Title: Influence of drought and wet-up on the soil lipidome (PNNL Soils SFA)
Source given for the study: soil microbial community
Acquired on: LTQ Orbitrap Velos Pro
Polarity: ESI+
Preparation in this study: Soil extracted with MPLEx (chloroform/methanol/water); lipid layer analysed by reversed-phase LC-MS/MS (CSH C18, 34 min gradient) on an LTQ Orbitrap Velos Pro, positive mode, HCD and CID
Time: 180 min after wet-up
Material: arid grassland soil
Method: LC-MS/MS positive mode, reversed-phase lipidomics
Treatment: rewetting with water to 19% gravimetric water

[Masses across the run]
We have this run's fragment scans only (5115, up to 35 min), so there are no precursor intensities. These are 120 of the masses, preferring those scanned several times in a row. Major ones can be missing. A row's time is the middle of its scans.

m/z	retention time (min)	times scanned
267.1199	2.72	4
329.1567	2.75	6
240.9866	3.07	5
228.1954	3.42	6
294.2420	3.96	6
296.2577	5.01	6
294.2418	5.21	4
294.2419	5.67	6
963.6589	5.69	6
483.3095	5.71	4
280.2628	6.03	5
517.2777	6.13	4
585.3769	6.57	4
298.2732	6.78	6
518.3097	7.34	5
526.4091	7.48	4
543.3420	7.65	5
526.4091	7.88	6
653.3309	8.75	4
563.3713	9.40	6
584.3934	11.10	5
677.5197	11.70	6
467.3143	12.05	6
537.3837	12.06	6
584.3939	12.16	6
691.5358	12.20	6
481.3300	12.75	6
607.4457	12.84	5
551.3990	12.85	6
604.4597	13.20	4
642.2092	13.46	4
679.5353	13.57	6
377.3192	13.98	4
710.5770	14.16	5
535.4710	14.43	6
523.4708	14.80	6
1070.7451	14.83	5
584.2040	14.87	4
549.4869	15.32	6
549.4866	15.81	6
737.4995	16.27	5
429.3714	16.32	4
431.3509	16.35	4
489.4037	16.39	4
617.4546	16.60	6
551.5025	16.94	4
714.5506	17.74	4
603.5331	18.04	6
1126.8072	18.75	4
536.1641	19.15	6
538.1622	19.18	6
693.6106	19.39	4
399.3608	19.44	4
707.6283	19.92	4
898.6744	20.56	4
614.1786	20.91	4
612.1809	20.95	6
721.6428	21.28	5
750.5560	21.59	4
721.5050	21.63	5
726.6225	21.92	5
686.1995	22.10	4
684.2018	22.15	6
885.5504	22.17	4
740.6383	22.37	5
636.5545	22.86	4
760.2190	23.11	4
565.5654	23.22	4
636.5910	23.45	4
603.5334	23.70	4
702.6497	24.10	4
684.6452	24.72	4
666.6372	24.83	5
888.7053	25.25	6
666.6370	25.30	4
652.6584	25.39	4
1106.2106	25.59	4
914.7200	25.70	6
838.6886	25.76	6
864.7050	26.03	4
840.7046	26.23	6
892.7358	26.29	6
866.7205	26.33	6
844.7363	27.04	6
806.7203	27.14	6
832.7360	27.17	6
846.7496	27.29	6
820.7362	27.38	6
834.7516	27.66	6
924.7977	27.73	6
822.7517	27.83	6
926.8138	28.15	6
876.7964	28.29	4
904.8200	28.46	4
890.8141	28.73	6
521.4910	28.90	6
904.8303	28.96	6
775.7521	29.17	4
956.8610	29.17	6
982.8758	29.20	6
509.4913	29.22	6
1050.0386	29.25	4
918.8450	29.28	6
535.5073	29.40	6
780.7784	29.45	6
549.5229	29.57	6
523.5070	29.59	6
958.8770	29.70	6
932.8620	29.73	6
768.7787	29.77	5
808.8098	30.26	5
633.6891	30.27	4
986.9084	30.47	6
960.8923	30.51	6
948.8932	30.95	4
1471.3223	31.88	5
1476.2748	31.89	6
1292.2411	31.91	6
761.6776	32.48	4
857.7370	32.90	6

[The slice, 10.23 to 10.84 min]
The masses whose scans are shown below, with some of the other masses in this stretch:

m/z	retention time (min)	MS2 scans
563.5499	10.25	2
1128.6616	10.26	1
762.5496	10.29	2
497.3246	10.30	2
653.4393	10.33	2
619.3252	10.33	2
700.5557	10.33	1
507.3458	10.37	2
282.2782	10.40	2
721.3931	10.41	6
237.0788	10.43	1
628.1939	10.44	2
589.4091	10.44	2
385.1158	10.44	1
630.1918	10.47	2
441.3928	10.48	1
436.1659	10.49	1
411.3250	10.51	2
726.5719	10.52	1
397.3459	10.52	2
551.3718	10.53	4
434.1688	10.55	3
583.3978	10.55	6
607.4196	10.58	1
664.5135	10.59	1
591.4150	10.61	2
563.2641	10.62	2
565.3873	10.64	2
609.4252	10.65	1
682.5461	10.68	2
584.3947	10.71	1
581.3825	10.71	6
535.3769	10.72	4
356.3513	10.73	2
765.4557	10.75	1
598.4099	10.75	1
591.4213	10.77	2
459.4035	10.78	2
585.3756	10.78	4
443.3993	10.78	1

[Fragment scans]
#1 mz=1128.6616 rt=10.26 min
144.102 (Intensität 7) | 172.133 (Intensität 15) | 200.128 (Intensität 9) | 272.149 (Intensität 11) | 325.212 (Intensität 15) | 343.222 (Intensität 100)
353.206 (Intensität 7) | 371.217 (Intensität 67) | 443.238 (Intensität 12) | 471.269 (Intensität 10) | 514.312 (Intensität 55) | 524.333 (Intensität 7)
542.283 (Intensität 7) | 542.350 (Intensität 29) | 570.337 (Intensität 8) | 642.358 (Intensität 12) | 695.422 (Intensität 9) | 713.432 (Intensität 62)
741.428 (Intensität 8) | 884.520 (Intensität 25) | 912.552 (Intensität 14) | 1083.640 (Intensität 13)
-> Losses: CH3NO (formamide (or NH3 + CO)) to 1083.640. C54H90N6O18, [M+NH4]+: valinomycin or an isomer (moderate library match). CC1OC(=O)C(C(C)C)NC(=O)C(C(C)C)OC(=O)C(C(C)C)NC(=O)C(C)OC(=O)C(C(C)C)NC(=O)C(C(C)C)OC(=O)C(C(C)C)NC(=O)C(C)OC(=O)C(C(C)C)NC(=O)C(C(C)C)OC(=O)C(C(C)C)NC1=O

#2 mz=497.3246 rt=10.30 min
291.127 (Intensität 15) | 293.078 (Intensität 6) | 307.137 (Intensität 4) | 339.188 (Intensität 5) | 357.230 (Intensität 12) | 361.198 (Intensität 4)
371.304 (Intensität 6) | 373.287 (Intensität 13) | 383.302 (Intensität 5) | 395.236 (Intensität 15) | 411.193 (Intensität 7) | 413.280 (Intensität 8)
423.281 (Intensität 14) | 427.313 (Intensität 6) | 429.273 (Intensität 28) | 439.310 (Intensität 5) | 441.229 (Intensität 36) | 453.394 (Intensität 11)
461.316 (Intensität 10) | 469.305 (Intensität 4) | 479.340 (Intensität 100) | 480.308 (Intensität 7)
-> Composition C31H45O5+; not identified further. This scan alone may not settle the call. Much of the strong signal is not assigned to this ion.

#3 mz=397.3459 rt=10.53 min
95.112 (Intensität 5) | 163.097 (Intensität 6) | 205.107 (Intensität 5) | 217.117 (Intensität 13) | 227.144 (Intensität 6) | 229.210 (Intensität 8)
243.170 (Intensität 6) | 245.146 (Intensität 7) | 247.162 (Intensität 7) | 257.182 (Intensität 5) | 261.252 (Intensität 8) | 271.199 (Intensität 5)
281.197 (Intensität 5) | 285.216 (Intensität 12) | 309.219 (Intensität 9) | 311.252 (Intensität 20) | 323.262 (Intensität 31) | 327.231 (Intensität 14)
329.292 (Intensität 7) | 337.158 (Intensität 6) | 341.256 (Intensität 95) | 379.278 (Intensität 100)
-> Composition C28H45O+; not identified further. This scan alone may not settle the call. Much of the strong signal is not assigned to this ion.

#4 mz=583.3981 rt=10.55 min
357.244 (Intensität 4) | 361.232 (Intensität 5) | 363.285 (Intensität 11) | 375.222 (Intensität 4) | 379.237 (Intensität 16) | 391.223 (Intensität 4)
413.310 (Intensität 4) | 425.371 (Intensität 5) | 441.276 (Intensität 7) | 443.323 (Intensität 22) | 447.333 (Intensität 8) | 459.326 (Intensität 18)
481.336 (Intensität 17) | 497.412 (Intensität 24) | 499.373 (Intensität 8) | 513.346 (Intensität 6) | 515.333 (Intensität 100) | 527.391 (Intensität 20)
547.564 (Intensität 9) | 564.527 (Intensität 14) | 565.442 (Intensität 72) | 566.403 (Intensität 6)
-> Composition C36H55O6+; not identified further. This scan alone may not settle the call. Much of the strong signal is not assigned to this ion.

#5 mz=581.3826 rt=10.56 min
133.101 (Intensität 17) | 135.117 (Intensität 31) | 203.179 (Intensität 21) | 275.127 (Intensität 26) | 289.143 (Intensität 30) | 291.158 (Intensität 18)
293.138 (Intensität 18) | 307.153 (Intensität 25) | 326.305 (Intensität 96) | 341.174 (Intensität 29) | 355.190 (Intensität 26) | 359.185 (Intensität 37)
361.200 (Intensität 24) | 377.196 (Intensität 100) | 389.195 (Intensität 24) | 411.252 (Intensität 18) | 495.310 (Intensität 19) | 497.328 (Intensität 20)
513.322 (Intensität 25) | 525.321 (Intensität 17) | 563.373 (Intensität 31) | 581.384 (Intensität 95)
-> Precursor loses H2O to 563.373, C4H8 to 525.321. Assigned product ions: 563.373 C36H51O5+, 377.196 C21H29O6+, 359.185 C21H27O5+, 135.117 C10H15+. Ion formula probably C36H53O6+.

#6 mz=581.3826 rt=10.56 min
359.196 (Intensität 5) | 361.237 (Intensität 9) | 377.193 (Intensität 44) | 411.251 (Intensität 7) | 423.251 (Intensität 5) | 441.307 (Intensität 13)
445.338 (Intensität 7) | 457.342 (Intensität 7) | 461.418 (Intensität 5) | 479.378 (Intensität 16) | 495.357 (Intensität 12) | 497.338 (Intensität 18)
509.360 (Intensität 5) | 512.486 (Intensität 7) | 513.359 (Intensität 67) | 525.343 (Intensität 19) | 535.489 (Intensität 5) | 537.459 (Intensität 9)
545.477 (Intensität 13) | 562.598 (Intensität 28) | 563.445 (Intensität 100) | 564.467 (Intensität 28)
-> Ion formula probably C36H53O6+. This scan alone may not settle the call. Much of the strong signal is not assigned to this ion.

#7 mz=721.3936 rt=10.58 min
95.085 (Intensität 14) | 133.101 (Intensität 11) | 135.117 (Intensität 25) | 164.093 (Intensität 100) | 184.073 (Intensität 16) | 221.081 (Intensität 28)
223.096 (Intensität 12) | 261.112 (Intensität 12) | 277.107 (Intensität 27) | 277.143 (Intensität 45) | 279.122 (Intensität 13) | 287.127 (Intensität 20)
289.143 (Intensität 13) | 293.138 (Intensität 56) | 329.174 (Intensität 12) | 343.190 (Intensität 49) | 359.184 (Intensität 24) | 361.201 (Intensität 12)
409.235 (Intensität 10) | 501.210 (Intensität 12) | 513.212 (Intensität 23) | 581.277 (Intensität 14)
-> Fragments with one fitting formula: 164.093 C7H10N5+, 135.117 C10H15+, 133.101 C10H13+, 95.085 C7H11+.

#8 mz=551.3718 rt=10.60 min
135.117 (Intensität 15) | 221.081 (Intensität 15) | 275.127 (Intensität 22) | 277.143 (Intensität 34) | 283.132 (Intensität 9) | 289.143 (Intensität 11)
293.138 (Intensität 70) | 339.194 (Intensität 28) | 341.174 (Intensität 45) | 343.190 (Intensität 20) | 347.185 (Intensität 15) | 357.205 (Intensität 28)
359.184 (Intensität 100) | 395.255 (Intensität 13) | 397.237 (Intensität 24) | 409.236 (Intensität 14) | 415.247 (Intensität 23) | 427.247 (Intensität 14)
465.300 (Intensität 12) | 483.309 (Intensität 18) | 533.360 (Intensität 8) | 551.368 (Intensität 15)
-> Fragments: 359.184 C21H27O5+, 293.138 C16H21O5+. Ion formula probably C35H51O5+.

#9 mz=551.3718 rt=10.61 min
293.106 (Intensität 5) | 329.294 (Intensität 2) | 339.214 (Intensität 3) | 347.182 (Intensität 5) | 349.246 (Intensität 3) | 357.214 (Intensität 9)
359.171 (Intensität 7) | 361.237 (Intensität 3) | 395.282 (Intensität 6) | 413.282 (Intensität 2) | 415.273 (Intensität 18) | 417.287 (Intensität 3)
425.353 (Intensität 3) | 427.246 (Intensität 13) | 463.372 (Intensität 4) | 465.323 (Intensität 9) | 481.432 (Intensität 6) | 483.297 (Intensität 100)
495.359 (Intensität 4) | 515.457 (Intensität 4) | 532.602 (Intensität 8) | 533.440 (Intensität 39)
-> Ion formula probably C35H51O5+. This scan alone may not settle the call. Much of the strong signal is not assigned to this ion.

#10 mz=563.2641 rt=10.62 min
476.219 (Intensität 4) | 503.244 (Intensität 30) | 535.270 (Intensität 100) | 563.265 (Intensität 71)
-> Precursor loses CO to 535.270, C2H4O2 to 503.244. Ion formula probably C34H35N4O4+. Likely class: Tetrapyrroles and derivatives.
Chance of each structure for C34H34N4O4 [M+H]+:
C=CC1=C(C)c2cc3[nH]c(cc4nc(cc5[nH]c(cc1n2)c(C)c5CCC(=O)O)C(CCOC=O)=C4C)c(C)c3C=C: 0.20
not listed: 0.80

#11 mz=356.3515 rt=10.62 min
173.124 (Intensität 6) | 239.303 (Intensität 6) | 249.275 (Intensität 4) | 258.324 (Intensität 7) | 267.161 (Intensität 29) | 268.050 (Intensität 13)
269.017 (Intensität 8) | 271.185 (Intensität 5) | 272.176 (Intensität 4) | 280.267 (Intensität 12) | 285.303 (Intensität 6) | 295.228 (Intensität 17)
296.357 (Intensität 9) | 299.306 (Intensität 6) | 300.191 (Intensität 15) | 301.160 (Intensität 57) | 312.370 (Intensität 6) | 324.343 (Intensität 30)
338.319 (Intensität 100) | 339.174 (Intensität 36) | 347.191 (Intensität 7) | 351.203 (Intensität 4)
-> Ion formula probably C22H46NO2+.

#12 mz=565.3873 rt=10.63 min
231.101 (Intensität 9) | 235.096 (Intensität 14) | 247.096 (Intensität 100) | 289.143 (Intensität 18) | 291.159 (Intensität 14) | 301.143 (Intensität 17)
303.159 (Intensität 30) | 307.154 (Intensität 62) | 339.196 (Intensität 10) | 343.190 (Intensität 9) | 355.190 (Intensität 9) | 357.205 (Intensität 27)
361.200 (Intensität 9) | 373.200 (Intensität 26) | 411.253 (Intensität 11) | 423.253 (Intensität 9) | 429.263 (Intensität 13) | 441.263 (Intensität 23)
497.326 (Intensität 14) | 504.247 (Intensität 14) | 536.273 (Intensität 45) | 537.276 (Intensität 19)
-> Precursor loses C5H8 to 497.326. Fragment formulas: 307.154 C17H23O5+, 247.096 C14H15O4+. C36H53O5+; most likely C36H52O5 as [M+H]+. No structure assigned. Likely class: Prenol lipids.

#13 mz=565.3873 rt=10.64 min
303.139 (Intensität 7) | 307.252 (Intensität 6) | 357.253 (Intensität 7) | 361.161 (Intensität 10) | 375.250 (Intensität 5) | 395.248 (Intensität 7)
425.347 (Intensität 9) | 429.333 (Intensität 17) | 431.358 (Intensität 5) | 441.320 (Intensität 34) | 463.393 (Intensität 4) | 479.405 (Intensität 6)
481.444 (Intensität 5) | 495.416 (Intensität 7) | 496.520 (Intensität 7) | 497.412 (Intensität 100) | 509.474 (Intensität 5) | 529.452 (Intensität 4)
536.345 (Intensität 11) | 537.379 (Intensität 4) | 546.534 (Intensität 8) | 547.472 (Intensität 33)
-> Composition C36H53O5+; not identified further. This scan alone may not settle the call. Much of the strong signal is not assigned to this ion.

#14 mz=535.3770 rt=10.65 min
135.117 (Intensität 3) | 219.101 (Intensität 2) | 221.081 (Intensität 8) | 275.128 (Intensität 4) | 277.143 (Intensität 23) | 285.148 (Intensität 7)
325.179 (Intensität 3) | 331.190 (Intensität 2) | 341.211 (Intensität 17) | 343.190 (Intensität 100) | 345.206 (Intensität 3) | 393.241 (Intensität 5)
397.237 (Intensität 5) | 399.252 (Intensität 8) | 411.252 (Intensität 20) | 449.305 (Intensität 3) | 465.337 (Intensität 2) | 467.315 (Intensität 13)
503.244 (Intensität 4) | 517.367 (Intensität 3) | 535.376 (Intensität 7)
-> Ion formula probably C35H51O4+.

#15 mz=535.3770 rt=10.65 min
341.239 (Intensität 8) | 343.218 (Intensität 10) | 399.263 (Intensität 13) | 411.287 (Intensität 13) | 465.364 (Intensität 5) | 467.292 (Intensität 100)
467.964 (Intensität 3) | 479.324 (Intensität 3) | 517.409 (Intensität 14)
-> Ion formula probably C35H51O4+. This scan alone may not settle the call. Much of the strong signal is not assigned to this ion.

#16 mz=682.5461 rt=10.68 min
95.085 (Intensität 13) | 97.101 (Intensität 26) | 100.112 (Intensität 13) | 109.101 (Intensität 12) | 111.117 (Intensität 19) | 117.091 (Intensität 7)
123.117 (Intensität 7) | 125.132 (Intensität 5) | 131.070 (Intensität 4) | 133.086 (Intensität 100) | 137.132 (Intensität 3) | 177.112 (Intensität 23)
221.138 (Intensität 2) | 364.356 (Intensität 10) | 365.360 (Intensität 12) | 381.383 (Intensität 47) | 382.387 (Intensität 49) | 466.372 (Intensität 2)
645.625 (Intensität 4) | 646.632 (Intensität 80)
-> Reads as inorganic or metal-containing ion. This scan alone may not settle the call.

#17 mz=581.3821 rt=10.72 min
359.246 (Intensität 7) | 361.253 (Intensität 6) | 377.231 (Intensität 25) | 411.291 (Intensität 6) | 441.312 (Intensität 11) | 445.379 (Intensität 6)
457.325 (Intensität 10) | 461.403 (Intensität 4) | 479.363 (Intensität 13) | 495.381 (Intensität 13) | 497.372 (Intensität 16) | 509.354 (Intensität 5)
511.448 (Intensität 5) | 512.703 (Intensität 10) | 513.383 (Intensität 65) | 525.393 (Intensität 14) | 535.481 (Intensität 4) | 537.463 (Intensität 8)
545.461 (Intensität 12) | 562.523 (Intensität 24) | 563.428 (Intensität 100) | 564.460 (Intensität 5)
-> Precursor loses C3H2O3 to 495.381. Ion formula probably C36H53O6+. This scan alone may not settle the call. Much of the strong signal is not assigned to this ion.

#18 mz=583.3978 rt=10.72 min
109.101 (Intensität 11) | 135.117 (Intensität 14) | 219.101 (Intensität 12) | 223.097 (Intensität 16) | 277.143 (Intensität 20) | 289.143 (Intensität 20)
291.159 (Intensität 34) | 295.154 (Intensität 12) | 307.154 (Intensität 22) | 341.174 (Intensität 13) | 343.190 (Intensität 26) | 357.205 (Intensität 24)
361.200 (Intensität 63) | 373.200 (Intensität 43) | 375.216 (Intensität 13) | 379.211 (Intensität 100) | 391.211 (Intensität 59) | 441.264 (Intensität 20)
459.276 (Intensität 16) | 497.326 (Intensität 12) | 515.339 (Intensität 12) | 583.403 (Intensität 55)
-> Ranked ion formulas (unconfirmed): C36H55O6+ 0.80. If C36H55O6+: peaks explained: 391.211 C22H31O6+, 379.211 C21H31O6+, 373.200 C22H29O5+, 361.200 C21H29O5+.

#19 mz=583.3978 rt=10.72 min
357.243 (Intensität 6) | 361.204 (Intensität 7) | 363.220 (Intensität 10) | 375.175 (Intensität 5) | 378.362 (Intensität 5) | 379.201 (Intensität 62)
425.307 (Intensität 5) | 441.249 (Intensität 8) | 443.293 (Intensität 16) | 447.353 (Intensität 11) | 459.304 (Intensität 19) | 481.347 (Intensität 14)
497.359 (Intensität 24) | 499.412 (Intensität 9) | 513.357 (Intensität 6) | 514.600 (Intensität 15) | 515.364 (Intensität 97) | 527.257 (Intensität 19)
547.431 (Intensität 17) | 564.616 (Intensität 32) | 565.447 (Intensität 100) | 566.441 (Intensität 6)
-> Composition C36H55O6+; not identified further. This scan alone may not settle the call. Much of the strong signal is not assigned to this ion.

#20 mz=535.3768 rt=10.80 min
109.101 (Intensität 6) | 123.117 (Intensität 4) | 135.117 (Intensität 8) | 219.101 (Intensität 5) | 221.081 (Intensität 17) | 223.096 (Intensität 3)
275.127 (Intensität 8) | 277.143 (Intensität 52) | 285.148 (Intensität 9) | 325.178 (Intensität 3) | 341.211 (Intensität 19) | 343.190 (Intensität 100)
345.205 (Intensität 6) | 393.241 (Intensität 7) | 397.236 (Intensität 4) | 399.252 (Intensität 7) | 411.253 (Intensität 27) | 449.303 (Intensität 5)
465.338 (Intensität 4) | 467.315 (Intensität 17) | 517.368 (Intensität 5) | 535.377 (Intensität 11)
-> Peaks explained: 343.190 C21H27O4+, 277.143 C16H21O4+. Ion formula probably C35H51O4+.

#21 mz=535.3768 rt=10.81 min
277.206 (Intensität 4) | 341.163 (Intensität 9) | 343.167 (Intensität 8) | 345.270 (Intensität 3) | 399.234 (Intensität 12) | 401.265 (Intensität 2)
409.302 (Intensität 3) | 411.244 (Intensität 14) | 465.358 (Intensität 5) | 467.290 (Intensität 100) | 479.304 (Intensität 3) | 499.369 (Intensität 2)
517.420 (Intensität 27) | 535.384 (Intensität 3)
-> Ion formula probably C35H51O4+. This scan alone may not settle the call. Much of the strong signal is not assigned to this ion.

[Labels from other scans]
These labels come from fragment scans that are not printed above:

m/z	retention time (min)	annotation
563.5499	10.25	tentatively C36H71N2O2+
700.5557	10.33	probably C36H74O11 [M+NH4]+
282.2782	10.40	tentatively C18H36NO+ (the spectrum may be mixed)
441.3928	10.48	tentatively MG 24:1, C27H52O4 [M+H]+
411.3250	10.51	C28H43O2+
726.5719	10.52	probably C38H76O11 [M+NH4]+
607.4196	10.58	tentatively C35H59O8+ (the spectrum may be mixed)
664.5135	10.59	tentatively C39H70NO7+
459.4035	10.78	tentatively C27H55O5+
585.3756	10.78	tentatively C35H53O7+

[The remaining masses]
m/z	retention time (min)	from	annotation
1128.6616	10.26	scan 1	tentatively valinomycin or an isomer, C54H90N6O18 [M+NH4]+
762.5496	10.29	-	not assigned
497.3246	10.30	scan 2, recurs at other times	probably C31H45O5+ (the spectrum may be mixed) (perhaps background, or a peak's tail)
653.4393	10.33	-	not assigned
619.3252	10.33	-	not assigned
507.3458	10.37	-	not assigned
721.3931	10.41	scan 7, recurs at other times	not assigned (perhaps background, or a peak's tail)
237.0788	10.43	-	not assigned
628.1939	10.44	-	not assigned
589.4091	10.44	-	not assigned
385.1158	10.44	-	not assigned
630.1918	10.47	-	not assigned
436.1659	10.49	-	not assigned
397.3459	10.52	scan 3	probably C28H45O+ (the spectrum may be mixed)
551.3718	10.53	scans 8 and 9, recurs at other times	tentatively C35H51O5+ (perhaps background, or a peak's tail)
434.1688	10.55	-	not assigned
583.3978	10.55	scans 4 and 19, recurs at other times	probably C36H55O6+ (the spectrum may be mixed) (perhaps background, or a peak's tail)
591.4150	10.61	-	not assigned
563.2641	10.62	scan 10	tentatively C34H35N4O4+
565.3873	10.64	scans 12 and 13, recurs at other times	probably C36H52O5 [M+H]+ (perhaps background, or a peak's tail)
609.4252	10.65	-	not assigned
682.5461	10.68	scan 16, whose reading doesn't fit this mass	not assigned
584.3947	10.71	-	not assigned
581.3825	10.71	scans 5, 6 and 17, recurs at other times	tentatively C36H53O6+ (perhaps background, or a peak's tail)
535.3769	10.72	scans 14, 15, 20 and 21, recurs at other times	tentatively C35H51O4+ (perhaps background, or a peak's tail)
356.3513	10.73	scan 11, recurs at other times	tentatively C22H46NO2+ (perhaps background, or a peak's tail)
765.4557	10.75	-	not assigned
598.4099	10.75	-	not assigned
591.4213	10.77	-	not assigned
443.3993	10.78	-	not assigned